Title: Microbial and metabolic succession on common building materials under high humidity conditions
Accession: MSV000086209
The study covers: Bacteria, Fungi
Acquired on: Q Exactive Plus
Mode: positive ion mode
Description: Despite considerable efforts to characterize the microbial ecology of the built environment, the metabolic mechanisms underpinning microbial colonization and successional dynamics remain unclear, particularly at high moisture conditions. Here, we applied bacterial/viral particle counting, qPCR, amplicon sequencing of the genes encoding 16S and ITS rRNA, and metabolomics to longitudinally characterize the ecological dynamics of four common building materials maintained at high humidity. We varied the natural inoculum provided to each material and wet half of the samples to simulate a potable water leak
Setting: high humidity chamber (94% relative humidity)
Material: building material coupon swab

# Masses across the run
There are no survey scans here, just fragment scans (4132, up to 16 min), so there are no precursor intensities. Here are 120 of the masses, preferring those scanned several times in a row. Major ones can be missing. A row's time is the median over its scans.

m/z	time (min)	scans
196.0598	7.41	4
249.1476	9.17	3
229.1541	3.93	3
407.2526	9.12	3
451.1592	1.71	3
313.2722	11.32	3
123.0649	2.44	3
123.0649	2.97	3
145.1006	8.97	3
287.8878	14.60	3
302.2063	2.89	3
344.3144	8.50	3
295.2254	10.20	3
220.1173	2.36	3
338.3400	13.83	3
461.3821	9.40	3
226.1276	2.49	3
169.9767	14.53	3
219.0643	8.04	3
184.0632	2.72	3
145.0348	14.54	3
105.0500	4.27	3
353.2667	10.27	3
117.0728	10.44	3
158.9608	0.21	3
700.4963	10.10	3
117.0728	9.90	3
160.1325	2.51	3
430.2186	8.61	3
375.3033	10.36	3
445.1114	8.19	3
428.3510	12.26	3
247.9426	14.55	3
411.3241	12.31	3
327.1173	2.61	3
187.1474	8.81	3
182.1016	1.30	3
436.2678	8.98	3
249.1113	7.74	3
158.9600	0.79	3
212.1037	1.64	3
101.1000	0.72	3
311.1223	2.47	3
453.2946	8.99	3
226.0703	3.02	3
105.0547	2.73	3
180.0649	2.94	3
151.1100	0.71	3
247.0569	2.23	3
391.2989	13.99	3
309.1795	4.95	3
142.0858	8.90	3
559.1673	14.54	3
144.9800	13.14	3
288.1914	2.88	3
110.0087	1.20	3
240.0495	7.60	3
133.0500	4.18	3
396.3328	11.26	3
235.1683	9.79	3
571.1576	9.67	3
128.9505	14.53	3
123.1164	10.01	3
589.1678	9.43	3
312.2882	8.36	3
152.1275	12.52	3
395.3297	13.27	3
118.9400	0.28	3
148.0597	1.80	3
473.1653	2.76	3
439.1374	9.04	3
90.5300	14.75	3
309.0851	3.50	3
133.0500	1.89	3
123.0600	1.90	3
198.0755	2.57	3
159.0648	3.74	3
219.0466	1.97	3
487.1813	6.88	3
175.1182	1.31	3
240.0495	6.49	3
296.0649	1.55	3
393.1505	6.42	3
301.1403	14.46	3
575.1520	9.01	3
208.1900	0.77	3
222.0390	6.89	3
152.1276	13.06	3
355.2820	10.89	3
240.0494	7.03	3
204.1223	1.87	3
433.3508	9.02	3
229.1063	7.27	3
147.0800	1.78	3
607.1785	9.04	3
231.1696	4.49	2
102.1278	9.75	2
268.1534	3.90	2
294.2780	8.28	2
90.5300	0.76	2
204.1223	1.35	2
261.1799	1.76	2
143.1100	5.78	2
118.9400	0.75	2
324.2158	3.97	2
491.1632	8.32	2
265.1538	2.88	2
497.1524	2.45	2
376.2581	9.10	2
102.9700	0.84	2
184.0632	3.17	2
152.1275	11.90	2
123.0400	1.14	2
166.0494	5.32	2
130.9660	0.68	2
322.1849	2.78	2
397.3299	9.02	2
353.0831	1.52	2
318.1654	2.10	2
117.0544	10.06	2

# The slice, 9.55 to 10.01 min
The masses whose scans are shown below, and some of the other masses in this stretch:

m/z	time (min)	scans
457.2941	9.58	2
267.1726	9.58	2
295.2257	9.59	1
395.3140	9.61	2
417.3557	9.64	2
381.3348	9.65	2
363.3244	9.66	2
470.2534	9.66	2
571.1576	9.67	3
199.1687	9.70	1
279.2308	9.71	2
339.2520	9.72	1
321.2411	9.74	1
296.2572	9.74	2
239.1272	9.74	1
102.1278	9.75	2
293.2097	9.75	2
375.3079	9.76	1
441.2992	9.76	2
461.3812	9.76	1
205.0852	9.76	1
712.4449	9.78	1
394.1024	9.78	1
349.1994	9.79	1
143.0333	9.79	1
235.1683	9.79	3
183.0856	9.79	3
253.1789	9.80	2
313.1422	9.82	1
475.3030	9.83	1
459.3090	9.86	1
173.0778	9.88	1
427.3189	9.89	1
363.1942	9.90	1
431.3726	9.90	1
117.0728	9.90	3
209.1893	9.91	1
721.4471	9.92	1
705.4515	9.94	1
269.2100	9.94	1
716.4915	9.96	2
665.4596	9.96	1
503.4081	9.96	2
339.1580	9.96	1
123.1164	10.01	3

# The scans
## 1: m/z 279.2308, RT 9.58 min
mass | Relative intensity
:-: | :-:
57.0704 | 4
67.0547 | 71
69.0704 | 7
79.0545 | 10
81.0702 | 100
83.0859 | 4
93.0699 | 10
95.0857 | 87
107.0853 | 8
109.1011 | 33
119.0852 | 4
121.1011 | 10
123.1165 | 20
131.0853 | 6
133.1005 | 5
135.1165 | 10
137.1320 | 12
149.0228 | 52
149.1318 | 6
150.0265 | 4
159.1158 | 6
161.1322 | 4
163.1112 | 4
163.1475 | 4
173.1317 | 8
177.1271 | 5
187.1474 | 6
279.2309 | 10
Ion formula C18H31O2+; adduct and structure open. (p = 1.00).
Fragment ions: m/z 279.2309 C18H31O2+ precursor; m/z 177.1271 C12H17O+; m/z 163.1475 C12H19+; m/z 149.1318 C11H17+; m/z 137.1320 C10H17+; m/z 135.1165 C10H15+; m/z 133.1005 C10H13+; m/z 131.0853 C10H11+; m/z 123.1165 C9H15+; m/z 121.1011 C9H13+; m/z 109.1011 C8H13+; m/z 107.0853 C8H11+; m/z 95.0857 C7H11+; m/z 93.0699 C7H9+; m/z 81.0702 C6H9+; m/z 79.0545 C6H7+; m/z 69.0704 C5H9+; m/z 67.0547 C5H7+; m/z 57.0704 C4H9+

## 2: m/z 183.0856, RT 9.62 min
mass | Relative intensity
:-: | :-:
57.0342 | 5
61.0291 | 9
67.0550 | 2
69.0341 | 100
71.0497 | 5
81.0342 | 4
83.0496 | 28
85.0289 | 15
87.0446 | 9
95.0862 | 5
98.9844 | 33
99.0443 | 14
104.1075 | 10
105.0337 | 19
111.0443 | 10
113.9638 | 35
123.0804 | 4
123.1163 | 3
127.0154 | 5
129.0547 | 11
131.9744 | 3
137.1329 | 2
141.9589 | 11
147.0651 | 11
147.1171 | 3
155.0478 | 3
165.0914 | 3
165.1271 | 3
Tentatively Mannitol, OCC(O)C(O)C(O)C(O)CO or a related isomer (C6H14O6, [M+H]+). (p = 0.66).
Fragment ions: m/z 147.0651 C6H11O4+; m/z 129.0547 C6H9O3+; m/z 111.0443 C6H7O2+; m/z 99.0443 C5H7O2+; m/z 87.0446 C4H7O2+; m/z 85.0289 C4H5O2+; m/z 83.0496 C5H7O+; m/z 71.0497 C4H7O+; m/z 69.0341 C4H5O+; m/z 61.0291 C2H5O2+; m/z 57.0342 C3H5O+

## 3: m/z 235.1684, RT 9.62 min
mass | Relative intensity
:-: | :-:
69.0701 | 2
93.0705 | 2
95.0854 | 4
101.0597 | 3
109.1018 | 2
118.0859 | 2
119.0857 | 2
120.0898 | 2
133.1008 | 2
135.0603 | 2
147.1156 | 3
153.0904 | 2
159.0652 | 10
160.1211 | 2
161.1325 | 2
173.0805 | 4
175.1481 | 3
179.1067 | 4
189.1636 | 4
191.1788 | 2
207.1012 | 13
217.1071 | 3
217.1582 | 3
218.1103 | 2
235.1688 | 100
Ion formula C15H23O2+; adduct and structure open.

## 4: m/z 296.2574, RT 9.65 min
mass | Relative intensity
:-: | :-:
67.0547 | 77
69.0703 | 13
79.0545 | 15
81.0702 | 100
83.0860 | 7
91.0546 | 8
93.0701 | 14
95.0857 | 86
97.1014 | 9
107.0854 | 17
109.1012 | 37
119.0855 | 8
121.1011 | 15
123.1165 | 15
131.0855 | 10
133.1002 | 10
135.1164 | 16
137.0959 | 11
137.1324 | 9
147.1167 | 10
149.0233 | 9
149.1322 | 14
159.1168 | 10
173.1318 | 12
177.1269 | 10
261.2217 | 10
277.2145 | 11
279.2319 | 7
Ion formula C18H34NO2+; adduct and structure open. (p = 1.00).
Fragment ions: m/z 279.2319 C18H31O2+; m/z 261.2217 C18H29O+; m/z 159.1168 C12H15+; m/z 149.1322 C11H17+; m/z 147.1167 C11H15+; m/z 137.1324 C10H17+; m/z 137.0959 C9H13O+; m/z 135.1164 C10H15+; m/z 133.1002 C10H13+; m/z 131.0855 C10H11+; m/z 123.1165 C9H15+; m/z 121.1011 C9H13+; m/z 119.0855 C9H11+; m/z 109.1012 C8H13+; m/z 107.0854 C8H11+; m/z 97.1014 C7H13+; m/z 95.0857 C7H11+; m/z 93.0701 C7H9+; m/z 91.0546 C7H7+; m/z 83.0860 C6H11+; m/z 81.0702 C6H9+; m/z 79.0545 C6H7+; m/z 69.0703 C5H9+; m/z 67.0547 C5H7+

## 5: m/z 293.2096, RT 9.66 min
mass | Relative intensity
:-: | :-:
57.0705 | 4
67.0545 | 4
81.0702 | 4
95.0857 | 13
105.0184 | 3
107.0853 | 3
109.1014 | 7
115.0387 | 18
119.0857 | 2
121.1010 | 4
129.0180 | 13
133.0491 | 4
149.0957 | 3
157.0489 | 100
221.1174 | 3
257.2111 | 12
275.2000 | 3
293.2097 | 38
Ion formula C18H29O3+; adduct and structure open. This scan alone may not settle the call. Some main peaks are unassigned, so the spectrum may be mixed.

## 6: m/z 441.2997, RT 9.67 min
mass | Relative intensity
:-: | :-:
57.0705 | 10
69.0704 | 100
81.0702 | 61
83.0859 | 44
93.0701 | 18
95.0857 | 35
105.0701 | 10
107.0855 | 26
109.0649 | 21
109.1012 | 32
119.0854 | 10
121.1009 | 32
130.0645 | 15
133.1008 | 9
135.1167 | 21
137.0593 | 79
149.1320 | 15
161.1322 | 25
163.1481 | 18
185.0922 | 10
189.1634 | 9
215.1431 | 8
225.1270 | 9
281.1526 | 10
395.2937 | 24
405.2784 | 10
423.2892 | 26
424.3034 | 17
Ion formula C28H41O4+; adduct and structure open. (p = 0.99).
Fragment ions: m/z 423.2892 C28H39O3+; m/z 405.2784 C28H37O2+; m/z 395.2937 C27H39O2+; m/z 281.1526 C19H21O2+; m/z 225.1270 C16H17O+; m/z 215.1431 C15H19O+; m/z 189.1634 C14H21+; m/z 163.1481 C12H19+; m/z 161.1322 C12H17+; m/z 149.1320 C11H17+; m/z 137.0593 C8H9O2+; m/z 135.1167 C10H15+; m/z 133.1008 C10H13+; m/z 121.1009 C9H13+; m/z 119.0854 C9H11+; m/z 109.1012 C8H13+; m/z 109.0649 C7H9O+; m/z 107.0855 C8H11+; m/z 105.0701 C8H9+; m/z 95.0857 C7H11+; m/z 93.0701 C7H9+; m/z 83.0859 C6H11+; m/z 81.0702 C6H9+; m/z 69.0704 C5H9+; m/z 57.0705 C4H9+

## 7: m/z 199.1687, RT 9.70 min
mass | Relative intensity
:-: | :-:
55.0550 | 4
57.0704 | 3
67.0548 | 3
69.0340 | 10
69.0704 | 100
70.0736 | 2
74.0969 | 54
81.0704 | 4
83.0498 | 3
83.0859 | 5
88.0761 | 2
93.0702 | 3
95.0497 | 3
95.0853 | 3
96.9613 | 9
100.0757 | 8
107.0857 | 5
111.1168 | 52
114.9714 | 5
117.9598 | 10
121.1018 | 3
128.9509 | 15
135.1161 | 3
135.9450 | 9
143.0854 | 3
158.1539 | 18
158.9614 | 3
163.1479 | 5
Ion C12H23O2+, likely [M+H]+ of C12H22O2; structure open. (p = 0.93).
Fragment ions: m/z 163.1479 C12H19+; m/z 111.1168 C8H15+; m/z 107.0857 C8H11+; m/z 83.0859 C6H11+; m/z 81.0704 C6H9+; m/z 69.0704 C5H9+; m/z 69.0340 C4H5O+; m/z 55.0550 C4H7+

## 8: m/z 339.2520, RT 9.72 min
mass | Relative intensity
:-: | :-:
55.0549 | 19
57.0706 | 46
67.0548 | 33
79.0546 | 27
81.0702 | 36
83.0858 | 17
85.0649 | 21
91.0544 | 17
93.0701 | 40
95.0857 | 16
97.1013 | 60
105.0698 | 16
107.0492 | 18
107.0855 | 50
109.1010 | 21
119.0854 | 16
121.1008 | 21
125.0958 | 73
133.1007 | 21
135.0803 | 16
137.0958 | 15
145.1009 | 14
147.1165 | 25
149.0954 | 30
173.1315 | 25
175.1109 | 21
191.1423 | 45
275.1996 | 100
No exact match. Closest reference: FA 18:2;O3 ([M+H-H2O]+ 311.2217), shifted by +28.0313 (+C2H4). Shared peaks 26, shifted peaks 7. Ion formula C20H35O4+. The link is tentative.
Fragment ions: m/z 275.1996 C18H27O2+; m/z 191.1423 C13H19O+; m/z 173.1315 C13H17+; m/z 149.0954 C10H13O+; m/z 147.1165 C11H15+; m/z 145.1009 C11H13+; m/z 137.0958 C9H13O+; m/z 135.0803 C9H11O+; m/z 133.1007 C10H13+; m/z 125.0958 C8H13O+; m/z 121.1008 C9H13+; m/z 119.0854 C9H11+; m/z 109.1010 C8H13+; m/z 107.0855 C8H11+; m/z 105.0698 C8H9+; m/z 97.1013 C7H13+; m/z 95.0857 C7H11+; m/z 93.0701 C7H9+; m/z 91.0544 C7H7+; m/z 83.0858 C6H11+; m/z 81.0702 C6H9+; m/z 79.0546 C6H7+; m/z 67.0548 C5H7+; m/z 55.0549 C4H7+

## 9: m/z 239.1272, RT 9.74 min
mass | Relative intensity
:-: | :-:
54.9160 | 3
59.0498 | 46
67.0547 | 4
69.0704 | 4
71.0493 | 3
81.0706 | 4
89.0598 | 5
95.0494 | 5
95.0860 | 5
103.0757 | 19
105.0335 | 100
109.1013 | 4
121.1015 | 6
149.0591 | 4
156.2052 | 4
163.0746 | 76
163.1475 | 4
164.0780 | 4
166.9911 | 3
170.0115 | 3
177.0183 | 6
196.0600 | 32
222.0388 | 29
Ion C13H19O4+, likely [M+H]+ of C13H18O4; structure open. (p = 0.94).
Fragment ions: m/z 163.0746 C10H11O2+; m/z 149.0591 C9H9O2+; m/z 121.1015 C9H13+; m/z 105.0335 C7H5O+; m/z 103.0757 C5H11O2+; m/z 95.0860 C7H11+; m/z 95.0494 C6H7O+; m/z 89.0598 C4H9O2+; m/z 81.0706 C6H9+; m/z 69.0704 C5H9+; m/z 59.0498 C3H7O+
Possible structures for C13H18O4 [M+H]+ (probability): 14% 2-[2-(2-methoxyethoxy)ethoxy]-1-phenylethanone, COCCOCCOCC(=O)c1ccccc1; 9% 1-(2-hydroxypropoxy)propan-2-yl benzoate, CC(O)COCC(C)OC(=O)c1ccccc1; 77% none of these

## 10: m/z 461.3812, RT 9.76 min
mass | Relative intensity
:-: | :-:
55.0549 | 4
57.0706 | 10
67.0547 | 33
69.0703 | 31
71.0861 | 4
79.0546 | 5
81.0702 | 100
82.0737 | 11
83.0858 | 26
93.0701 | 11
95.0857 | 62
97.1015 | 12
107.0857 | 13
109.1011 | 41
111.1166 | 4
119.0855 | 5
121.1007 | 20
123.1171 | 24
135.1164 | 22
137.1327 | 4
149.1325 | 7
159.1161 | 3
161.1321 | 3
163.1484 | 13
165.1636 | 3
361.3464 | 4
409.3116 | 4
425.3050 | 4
Ion C26H53O6+, likely [M+H]+ of C26H52O6; structure open. (p = 0.93).
Fragment ions: m/z 163.1484 C12H19+; m/z 149.1325 C11H17+; m/z 137.1327 C10H17+; m/z 135.1164 C10H15+; m/z 123.1171 C9H15+; m/z 121.1007 C9H13+; m/z 119.0855 C9H11+; m/z 109.1011 C8H13+; m/z 107.0857 C8H11+; m/z 97.1015 C7H13+; m/z 95.0857 C7H11+; m/z 93.0701 C7H9+; m/z 83.0858 C6H11+; m/z 81.0702 C6H9+; m/z 79.0546 C6H7+; m/z 69.0703 C5H9+; m/z 67.0547 C5H7+; m/z 57.0706 C4H9+; m/z 55.0549 C4H7+
Possible structures for C26H52O6 [M+H]+ (probability): 9% CCCCCCCCCC(O)C(O)CCC(O)C(O)CCCCCCCCCCC(=O)O (in silico); 5% 2,16,17,21-tetrahydroxyhexacosanoic acid, CCCCCC(O)CCCC(O)C(O)CCCCCCCCCCCCCC(O)C(=O)O; 86% none of these

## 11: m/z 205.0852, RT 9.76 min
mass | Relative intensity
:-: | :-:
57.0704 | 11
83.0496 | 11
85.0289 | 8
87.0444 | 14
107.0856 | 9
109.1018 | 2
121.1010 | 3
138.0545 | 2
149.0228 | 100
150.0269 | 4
Ion formula C12H13O3+; adduct and structure open. (p = 1.00).
Fragment ions: m/z 149.0228 C8H5O3+; m/z 107.0856 C8H11+; m/z 87.0444 C4H7O2+; m/z 85.0289 C4H5O2+; m/z 83.0496 C5H7O+; m/z 57.0704 C4H9+

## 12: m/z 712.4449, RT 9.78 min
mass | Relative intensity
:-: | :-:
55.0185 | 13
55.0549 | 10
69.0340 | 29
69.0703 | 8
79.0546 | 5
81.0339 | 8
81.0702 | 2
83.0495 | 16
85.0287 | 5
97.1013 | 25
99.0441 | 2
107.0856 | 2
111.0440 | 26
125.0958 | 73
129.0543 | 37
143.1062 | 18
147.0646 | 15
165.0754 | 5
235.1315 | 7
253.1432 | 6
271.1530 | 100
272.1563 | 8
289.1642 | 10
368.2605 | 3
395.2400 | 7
Ion C34H66NO14+, likely [M+NH4]+ of C34H62O14; structure open. (p = 1.00).
Fragment ions: m/z 289.1642 C14H25O6+; m/z 271.1530 C14H23O5+; m/z 253.1432 C14H21O4+; m/z 165.0754 C6H13O5+; m/z 147.0646 C6H11O4+; m/z 143.1062 C8H15O2+; m/z 129.0543 C6H9O3+; m/z 125.0958 C8H13O+; m/z 111.0440 C6H7O2+; m/z 97.1013 C7H13+; m/z 85.0287 C4H5O2+; m/z 83.0495 C5H7O+; m/z 81.0339 C5H5O+; m/z 79.0546 C6H7+; m/z 69.0703 C5H9+; m/z 69.0340 C4H5O+; m/z 55.0549 C4H7+; m/z 55.0185 C3H3O+

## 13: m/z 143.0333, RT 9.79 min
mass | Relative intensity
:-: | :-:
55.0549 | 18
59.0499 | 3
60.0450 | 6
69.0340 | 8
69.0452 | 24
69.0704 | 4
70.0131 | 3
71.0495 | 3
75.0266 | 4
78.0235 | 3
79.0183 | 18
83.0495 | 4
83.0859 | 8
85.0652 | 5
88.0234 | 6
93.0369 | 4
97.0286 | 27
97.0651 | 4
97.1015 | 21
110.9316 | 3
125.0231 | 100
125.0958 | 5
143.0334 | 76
Ion C6H7O4+, likely [M+H]+ of C6H6O4; structure open. (p = 0.97).
Fragment ions: m/z 143.0334 C6H7O4+ precursor; m/z 125.0231 C6H5O3+; m/z 97.0286 C5H5O2+; m/z 79.0183 C5H3O+; m/z 69.0340 C4H5O+; m/z 55.0549 C4H7+
Possible structures for C6H6O4 [M+H]+ (probability): 35% 5-hydroxymethyl-2-furancarboxylic acid, O=C(O)c1ccc(CO)o1; 65% none of these

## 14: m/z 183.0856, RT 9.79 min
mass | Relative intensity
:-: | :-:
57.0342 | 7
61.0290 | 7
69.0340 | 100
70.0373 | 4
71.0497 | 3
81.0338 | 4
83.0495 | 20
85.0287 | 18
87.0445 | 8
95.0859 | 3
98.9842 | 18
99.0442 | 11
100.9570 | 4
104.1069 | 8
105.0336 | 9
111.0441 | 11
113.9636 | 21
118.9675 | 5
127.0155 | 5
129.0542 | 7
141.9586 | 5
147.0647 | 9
Tentative: Mannitol (C6H14O6, [M+H]+), OCC(O)C(O)C(O)C(O)CO, or a close isomer.
Fragment ions: m/z 147.0647 C6H11O4+; m/z 129.0542 C6H9O3+; m/z 111.0441 C6H7O2+; m/z 99.0442 C5H7O2+; m/z 87.0445 C4H7O2+; m/z 85.0287 C4H5O2+; m/z 83.0495 C5H7O+; m/z 69.0340 C4H5O+; m/z 61.0290 C2H5O2+; m/z 57.0342 C3H5O+

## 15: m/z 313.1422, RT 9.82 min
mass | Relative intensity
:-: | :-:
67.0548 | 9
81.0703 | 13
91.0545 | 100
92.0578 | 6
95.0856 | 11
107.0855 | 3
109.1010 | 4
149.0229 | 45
Ion formula C19H21O4+; adduct and structure open. (p = 1.00). Class: Benzene and substituted derivatives.
Fragment ions: m/z 149.0229 C8H5O3+; m/z 95.0856 C7H11+; m/z 91.0545 C7H7+; m/z 81.0703 C6H9+; m/z 67.0548 C5H7+

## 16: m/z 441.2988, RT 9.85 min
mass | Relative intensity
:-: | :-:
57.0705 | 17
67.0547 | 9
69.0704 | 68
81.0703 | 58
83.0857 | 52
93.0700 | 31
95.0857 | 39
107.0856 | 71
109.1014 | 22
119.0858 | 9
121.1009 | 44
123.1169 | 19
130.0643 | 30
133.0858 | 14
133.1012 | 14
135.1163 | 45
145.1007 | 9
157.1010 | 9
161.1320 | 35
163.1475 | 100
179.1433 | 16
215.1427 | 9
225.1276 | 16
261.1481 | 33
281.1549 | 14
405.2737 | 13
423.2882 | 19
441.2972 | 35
Ion formula C28H41O4+; adduct and structure open. (p = 0.99).
Fragment ions: m/z 441.2972 C28H41O4+ precursor; m/z 423.2882 C28H39O3+; m/z 261.1481 C16H21O3+; m/z 225.1276 C16H17O+; m/z 215.1427 C15H19O+; m/z 179.1433 C12H19O+; m/z 163.1475 C12H19+; m/z 161.1320 C12H17+; m/z 157.1010 C12H13+; m/z 145.1007 C11H13+; m/z 135.1163 C10H15+; m/z 133.1012 C10H13+; m/z 123.1169 C9H15+; m/z 121.1009 C9H13+; m/z 119.0858 C9H11+; m/z 109.1014 C8H13+; m/z 107.0856 C8H11+; m/z 95.0857 C7H11+; m/z 93.0700 C7H9+; m/z 83.0857 C6H11+; m/z 81.0703 C6H9+; m/z 69.0704 C5H9+; m/z 67.0547 C5H7+; m/z 57.0705 C4H9+

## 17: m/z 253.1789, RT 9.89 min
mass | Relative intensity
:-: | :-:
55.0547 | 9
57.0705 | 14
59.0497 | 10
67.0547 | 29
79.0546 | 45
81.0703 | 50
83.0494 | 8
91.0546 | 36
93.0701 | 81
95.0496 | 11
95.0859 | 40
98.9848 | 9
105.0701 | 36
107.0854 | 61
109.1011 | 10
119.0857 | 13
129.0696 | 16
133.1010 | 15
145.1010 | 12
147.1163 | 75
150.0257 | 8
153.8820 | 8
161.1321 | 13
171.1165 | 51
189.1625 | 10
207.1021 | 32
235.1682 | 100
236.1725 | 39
Ion formula probably C15H25O3+. This ion alone may not settle the call. (p = 0.90).
Fragment ions: m/z 235.1682 C15H23O2+; m/z 171.1165 C13H15+; m/z 161.1321 C12H17+; m/z 147.1163 C11H15+; m/z 133.1010 C10H13+; m/z 129.0696 C10H9+; m/z 119.0857 C9H11+; m/z 109.1011 C8H13+; m/z 107.0854 C8H11+; m/z 105.0701 C8H9+; m/z 95.0859 C7H11+; m/z 95.0496 C6H7O+; m/z 93.0701 C7H9+; m/z 91.0546 C7H7+; m/z 83.0494 C5H7O+; m/z 81.0703 C6H9+; m/z 79.0546 C6H7+; m/z 67.0547 C5H7+; m/z 59.0497 C3H7O+; m/z 57.0705 C4H9+; m/z 55.0547 C4H7+

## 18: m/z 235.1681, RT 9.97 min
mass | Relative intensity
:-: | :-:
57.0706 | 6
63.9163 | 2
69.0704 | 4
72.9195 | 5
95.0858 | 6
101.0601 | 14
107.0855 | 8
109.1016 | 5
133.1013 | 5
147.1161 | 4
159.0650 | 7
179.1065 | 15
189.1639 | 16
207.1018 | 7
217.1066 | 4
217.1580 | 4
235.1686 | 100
Ion formula C15H23O2+; adduct and structure open. (p = 0.99).
Fragment ions: m/z 235.1686 C15H23O2+ precursor; m/z 217.1580 C15H21O+; m/z 189.1639 C14H21+; m/z 179.1065 C11H15O2+; m/z 147.1161 C11H15+; m/z 133.1013 C10H13+; m/z 109.1016 C8H13+; m/z 107.0855 C8H11+; m/z 101.0601 C5H9O2+; m/z 95.0858 C7H11+; m/z 69.0704 C5H9+; m/z 57.0706 C4H9+

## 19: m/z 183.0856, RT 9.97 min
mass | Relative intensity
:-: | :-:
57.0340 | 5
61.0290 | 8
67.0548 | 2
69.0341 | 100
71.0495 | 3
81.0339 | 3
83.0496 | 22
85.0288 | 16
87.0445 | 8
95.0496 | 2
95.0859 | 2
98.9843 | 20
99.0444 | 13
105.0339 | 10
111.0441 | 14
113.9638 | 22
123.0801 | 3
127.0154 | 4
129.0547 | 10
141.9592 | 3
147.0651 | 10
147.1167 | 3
Ion C6H15O6+, likely [M+H]+ of C6H14O6; structure open. (p = 0.96).
Fragment ions: m/z 147.0651 C6H11O4+; m/z 129.0547 C6H9O3+; m/z 111.0441 C6H7O2+; m/z 99.0444 C5H7O2+; m/z 87.0445 C4H7O2+; m/z 85.0288 C4H5O2+; m/z 83.0496 C5H7O+; m/z 69.0341 C4H5O+; m/z 61.0290 C2H5O2+; m/z 57.0340 C3H5O+
Possible structures for C6H14O6 [M+H]+ (probability): 44% Mannitol, OCC(O)C(O)C(O)C(O)CO; 56% none of these

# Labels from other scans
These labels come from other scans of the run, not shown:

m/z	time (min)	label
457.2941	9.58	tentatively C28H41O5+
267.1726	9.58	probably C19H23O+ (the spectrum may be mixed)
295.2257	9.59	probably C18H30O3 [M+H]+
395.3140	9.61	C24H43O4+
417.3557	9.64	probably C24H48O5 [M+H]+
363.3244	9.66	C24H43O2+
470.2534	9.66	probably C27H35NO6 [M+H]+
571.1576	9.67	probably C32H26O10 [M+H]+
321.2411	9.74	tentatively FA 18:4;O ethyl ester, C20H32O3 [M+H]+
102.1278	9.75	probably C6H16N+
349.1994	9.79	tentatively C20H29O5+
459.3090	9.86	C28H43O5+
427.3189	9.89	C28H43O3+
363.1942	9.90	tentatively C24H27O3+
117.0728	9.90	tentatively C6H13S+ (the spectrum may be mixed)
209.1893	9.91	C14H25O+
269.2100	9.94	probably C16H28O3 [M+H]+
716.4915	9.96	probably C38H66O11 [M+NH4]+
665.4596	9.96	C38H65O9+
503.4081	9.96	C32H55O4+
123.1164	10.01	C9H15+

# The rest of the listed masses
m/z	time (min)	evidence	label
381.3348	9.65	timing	probably [M+H-2H2O]+ of the molecule that gives 417.3557 (C24H48O5)
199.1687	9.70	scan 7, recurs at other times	probably C12H22O2 [M+H]+ (perhaps background, or a peak's tail)
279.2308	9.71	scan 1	C18H31O2+
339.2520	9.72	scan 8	C20H35O4+
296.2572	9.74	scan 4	C18H34NO2+
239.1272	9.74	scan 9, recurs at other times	probably C13H18O4 [M+H]+ (perhaps background, or a peak's tail)
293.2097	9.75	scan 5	probably C18H29O3+ (the spectrum may be mixed)
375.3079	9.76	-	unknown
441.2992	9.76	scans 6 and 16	C28H41O4+
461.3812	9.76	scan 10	probably C26H52O6 [M+H]+
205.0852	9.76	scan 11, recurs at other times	C12H13O3+ (perhaps background, or a peak's tail)
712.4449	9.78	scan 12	probably C34H62O14 [M+NH4]+
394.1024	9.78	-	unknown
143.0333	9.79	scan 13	probably C6H6O4 [M+H]+
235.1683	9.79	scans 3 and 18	probably C15H23O2+
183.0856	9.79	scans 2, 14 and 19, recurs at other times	tentatively Mannitol or an isomer, C6H14O6 [M+H]+ (perhaps background, or a peak's tail)
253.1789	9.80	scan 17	tentatively C15H25O3+
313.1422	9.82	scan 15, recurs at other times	C19H21O4+ (perhaps background, or a peak's tail)
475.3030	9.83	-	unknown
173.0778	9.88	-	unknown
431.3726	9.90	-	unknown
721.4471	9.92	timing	probably [M+Na]+ of the molecule that gives 716.4915 (C38H66O11)
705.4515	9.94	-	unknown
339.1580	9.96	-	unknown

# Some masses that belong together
- At 9.64 min, 2 masses probably come from one molecule, C24H48O5: 417.3557 [M+H]+ and 381.3348 [M+H-2H2O]+.
- At 9.96 min, 2 masses probably come from one molecule, C38H66O11: 716.4915 [M+NH4]+ and 721.4471 [M+Na]+.